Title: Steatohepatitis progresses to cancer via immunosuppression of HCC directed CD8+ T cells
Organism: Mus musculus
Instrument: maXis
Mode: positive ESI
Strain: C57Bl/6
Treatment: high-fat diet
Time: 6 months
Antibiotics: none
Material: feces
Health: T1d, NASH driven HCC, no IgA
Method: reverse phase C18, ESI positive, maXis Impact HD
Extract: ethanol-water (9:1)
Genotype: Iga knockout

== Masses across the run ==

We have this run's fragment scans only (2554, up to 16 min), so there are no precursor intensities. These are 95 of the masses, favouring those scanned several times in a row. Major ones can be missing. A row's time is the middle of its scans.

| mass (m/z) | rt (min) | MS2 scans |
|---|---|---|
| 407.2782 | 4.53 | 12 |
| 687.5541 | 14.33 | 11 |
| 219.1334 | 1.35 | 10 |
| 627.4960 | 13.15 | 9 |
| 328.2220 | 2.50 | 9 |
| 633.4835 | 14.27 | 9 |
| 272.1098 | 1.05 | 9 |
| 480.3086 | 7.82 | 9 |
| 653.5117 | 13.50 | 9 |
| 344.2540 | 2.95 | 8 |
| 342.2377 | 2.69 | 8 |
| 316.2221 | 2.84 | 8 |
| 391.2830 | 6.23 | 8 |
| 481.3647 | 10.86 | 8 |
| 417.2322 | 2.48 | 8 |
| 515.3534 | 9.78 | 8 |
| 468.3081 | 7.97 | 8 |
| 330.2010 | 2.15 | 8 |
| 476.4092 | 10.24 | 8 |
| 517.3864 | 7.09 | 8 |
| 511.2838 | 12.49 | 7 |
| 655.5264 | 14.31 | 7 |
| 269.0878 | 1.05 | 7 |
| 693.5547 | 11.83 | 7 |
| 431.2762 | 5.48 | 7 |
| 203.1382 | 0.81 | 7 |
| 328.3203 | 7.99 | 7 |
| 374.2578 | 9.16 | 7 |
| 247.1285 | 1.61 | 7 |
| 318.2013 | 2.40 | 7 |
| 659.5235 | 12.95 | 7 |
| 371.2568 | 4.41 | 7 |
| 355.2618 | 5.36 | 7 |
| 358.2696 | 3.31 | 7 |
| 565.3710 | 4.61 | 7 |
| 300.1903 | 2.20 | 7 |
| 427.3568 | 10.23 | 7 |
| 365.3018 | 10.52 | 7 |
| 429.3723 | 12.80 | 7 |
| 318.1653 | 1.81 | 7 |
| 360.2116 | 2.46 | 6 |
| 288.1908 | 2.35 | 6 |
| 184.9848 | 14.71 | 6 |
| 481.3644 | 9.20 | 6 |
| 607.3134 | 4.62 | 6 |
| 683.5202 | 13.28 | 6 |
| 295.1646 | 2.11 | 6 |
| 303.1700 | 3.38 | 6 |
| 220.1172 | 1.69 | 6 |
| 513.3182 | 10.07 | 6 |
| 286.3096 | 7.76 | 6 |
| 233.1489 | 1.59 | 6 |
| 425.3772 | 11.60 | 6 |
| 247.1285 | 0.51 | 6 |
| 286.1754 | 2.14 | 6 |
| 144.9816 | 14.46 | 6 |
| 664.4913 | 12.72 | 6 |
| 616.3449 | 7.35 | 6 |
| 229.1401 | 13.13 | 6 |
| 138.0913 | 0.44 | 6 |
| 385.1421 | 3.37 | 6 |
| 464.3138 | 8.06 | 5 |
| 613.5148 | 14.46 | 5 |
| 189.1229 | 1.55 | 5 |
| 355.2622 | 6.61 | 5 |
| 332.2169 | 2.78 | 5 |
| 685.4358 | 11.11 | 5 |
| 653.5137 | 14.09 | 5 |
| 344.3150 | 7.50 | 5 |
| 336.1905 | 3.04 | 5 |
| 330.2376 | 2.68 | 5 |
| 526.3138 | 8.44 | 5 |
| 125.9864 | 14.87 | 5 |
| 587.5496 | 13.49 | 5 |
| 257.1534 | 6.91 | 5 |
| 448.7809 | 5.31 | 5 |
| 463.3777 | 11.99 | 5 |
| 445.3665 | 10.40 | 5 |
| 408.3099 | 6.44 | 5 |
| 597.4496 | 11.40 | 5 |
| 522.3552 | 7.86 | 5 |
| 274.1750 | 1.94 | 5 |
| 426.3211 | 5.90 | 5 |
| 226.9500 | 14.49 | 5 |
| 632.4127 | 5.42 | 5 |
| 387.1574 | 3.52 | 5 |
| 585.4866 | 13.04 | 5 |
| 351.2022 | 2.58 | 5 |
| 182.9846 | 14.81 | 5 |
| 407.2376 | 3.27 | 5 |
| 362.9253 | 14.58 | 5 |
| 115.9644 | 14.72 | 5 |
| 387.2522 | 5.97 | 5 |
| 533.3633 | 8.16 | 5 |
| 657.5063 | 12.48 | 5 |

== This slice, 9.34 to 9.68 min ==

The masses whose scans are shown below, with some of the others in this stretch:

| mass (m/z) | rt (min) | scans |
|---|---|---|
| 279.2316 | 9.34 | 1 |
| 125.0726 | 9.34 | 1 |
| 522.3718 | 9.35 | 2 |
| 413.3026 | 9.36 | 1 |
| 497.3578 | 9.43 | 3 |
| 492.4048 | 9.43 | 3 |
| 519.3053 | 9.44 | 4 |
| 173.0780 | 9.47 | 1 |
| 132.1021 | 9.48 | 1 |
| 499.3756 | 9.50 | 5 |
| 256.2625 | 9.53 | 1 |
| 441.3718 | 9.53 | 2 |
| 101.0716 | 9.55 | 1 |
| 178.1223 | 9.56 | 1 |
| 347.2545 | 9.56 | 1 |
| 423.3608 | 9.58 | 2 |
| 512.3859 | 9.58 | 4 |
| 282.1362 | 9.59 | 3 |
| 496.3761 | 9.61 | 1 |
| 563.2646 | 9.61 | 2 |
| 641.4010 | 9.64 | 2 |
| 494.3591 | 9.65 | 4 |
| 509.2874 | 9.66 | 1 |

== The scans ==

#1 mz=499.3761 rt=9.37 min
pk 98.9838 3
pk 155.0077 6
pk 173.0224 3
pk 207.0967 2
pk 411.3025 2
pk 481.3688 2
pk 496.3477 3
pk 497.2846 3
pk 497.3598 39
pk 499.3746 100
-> Ion formula probably C30H52NaO4+. A better scan would help confirm this.

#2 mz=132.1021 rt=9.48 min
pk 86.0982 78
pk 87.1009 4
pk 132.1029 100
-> Ion formula C6H14NO2+; adduct and structure open. A better scan would help confirm this.

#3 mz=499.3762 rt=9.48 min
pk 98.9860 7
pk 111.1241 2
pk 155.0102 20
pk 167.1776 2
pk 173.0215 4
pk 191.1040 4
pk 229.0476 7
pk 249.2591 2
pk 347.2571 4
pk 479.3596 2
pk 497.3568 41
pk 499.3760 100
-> Ion formula probably C30H52NaO4+. A better scan would help confirm this.

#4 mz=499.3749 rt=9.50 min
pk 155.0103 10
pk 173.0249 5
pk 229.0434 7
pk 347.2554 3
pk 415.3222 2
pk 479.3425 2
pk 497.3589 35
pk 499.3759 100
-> Ion formula probably C30H52NaO4+.

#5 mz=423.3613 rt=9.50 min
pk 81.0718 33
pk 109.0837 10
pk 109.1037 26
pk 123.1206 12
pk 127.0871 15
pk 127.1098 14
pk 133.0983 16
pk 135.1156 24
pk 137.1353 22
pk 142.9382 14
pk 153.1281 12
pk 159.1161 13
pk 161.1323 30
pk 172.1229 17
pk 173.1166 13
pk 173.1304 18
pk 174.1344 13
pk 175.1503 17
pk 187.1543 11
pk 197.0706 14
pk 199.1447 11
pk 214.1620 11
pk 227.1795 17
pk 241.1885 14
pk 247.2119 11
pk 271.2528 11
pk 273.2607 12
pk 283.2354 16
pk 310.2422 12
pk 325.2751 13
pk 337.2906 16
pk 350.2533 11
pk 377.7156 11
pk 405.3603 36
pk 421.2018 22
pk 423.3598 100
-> Ion formula probably C30H47O+. A better scan would help confirm this. Some main peaks are unassigned, so the spectrum may be mixed.

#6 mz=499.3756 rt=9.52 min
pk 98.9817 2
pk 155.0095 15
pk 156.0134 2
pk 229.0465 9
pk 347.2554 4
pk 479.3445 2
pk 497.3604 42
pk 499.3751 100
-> Ion formula probably C30H52NaO4+.

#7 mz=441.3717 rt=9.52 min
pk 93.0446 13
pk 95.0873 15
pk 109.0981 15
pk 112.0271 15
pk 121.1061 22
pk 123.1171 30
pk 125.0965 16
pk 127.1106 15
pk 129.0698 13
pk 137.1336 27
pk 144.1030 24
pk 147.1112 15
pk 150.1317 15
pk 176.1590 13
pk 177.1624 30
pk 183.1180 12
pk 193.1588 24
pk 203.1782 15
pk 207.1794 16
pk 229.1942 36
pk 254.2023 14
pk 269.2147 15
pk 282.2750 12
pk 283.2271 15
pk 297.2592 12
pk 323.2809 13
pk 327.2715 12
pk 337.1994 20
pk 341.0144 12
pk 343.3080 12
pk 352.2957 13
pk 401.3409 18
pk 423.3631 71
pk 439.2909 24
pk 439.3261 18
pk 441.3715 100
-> Likely formula C30H48O2 ([M+H]+, ion C30H49O2+).

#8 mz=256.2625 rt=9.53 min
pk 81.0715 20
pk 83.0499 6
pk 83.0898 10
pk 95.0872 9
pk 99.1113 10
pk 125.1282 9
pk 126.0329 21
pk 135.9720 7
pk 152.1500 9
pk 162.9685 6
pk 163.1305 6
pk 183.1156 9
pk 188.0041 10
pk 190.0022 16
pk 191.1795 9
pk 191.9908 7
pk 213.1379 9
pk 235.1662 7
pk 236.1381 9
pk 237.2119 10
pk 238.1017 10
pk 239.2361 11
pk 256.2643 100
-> Ion formula probably C16H34NO+. A better scan would help confirm this.

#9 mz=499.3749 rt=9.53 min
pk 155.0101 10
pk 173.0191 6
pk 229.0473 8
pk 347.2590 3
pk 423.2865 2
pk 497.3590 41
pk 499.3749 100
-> Ion formula probably C30H52NaO4+.

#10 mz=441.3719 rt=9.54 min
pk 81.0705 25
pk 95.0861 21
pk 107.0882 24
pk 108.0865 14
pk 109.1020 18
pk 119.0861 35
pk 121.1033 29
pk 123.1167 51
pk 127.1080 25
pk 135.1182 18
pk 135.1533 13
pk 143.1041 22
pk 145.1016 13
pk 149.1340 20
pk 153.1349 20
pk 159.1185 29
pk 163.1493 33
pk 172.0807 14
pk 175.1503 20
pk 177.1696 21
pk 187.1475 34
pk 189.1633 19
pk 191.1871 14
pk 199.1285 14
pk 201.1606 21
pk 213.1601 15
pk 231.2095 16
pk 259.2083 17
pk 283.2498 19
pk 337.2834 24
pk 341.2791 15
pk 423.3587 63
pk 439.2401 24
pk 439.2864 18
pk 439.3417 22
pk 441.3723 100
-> Ion formula C30H49O2+; adduct and structure open. Some main peaks are unassigned, so the spectrum may be mixed.

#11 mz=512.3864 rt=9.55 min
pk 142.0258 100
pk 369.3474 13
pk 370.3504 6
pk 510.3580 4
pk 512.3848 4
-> Ion formula probably C29H55NO4P+. A better scan would help confirm this.
Peak assignments: 142.0258 = C2H9NO4P+; 512.3848 = C29H55NO4P+ (precursor)

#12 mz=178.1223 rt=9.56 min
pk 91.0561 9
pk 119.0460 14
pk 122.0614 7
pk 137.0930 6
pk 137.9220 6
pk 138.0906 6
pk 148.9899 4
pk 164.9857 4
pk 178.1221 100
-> Ion formula probably C11H16NO+.

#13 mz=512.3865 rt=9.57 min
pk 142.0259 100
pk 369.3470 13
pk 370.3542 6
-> Ion formula probably C29H55NO4P+. A better scan would help confirm this.
Peak assignments: 142.0259 = C2H9NO4P+

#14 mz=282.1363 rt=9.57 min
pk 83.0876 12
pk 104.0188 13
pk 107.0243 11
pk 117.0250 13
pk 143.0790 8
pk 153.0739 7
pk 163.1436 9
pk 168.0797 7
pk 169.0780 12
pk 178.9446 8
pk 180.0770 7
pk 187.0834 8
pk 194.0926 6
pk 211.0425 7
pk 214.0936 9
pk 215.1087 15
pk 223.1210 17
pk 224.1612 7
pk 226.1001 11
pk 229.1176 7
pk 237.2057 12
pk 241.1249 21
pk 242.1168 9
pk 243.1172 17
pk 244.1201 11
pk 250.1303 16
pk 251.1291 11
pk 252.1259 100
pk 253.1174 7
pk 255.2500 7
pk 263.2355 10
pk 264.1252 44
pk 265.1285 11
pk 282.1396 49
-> Ranked ion formulas (unconfirmed): C14H21ClN3O+ 0.14. Losses from the precursor: CH2O to 252.1259.

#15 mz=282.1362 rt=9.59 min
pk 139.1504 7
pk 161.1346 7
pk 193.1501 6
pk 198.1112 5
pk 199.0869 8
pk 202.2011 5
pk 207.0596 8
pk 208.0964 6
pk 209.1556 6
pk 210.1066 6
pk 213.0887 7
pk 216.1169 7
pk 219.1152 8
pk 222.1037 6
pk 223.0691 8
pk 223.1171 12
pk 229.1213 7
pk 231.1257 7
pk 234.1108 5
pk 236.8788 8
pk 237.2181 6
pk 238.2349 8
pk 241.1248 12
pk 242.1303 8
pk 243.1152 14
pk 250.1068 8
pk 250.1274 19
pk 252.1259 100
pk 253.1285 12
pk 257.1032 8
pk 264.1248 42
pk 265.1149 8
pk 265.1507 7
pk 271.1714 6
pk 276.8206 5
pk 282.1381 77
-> Ranked ion formulas (unconfirmed): C14H21ClN3O+ 0.12. Losses from the precursor: CH2O to 252.1259.

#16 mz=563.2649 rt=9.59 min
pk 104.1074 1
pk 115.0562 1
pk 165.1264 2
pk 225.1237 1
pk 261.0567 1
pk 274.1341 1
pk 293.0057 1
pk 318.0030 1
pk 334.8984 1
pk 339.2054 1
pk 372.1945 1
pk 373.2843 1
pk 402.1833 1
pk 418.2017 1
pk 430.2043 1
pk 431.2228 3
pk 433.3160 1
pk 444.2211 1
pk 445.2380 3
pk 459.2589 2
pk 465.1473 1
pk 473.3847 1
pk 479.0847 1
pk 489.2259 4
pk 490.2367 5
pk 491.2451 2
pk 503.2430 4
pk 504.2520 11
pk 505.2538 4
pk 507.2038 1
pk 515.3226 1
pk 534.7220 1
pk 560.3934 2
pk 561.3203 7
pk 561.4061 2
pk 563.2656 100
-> Ion formula probably C34H35N4O4+.

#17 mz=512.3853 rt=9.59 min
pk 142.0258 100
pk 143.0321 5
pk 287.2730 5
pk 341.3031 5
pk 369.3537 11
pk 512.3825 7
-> Ion formula probably C29H55NO4P+.
Peak assignments: 142.0258 = C2H9NO4P+; 287.2730 = C21H35+; 369.3537 = C27H45+; 512.3825 = C29H55NO4P+ (precursor)

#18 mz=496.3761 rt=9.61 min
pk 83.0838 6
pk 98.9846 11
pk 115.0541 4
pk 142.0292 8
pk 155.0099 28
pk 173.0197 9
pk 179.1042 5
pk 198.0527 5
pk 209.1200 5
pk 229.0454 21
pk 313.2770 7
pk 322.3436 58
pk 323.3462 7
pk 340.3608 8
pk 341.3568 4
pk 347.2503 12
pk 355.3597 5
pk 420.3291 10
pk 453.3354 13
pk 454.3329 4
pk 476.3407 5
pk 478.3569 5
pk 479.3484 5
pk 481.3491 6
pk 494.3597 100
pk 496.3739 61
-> Ion formula probably C25H55NO6P+. A better scan would help confirm this.

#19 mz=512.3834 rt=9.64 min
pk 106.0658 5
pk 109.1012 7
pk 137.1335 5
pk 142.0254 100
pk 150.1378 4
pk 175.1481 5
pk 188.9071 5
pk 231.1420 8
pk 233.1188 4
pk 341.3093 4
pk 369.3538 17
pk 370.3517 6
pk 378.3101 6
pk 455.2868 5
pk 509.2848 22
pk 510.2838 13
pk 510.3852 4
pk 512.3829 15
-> Ion formula probably C29H55NO4P+. A better scan would help confirm this.

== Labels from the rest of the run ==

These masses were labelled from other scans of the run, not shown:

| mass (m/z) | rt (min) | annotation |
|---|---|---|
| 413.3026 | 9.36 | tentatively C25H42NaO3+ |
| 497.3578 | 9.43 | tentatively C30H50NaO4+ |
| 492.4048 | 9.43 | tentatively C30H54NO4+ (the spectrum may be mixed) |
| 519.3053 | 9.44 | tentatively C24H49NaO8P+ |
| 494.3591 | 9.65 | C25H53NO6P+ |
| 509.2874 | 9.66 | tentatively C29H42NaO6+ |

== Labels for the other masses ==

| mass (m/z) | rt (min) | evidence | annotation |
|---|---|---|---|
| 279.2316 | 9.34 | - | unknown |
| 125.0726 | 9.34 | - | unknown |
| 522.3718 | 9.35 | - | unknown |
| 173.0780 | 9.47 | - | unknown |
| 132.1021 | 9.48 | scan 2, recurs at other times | probably C6H14NO2+ (perhaps background, or a peak's tail) |
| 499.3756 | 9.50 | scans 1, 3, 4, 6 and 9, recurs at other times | tentatively C30H52NaO4+ (perhaps background, or a peak's tail) |
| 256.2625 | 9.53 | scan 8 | tentatively C16H34NO+ |
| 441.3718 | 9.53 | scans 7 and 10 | probably C30H48O2 [M+H]+ |
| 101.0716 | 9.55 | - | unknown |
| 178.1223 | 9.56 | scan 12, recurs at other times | tentatively C11H16NO+ (perhaps background, or a peak's tail) |
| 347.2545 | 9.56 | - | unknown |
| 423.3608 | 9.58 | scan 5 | tentatively C30H47O+ (the spectrum may be mixed) |
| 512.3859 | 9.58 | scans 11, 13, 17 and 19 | tentatively C29H55NO4P+ |
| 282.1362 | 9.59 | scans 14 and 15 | unknown |
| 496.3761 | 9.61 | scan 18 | tentatively C25H55NO6P+ |
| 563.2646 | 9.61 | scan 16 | tentatively C34H35N4O4+ |
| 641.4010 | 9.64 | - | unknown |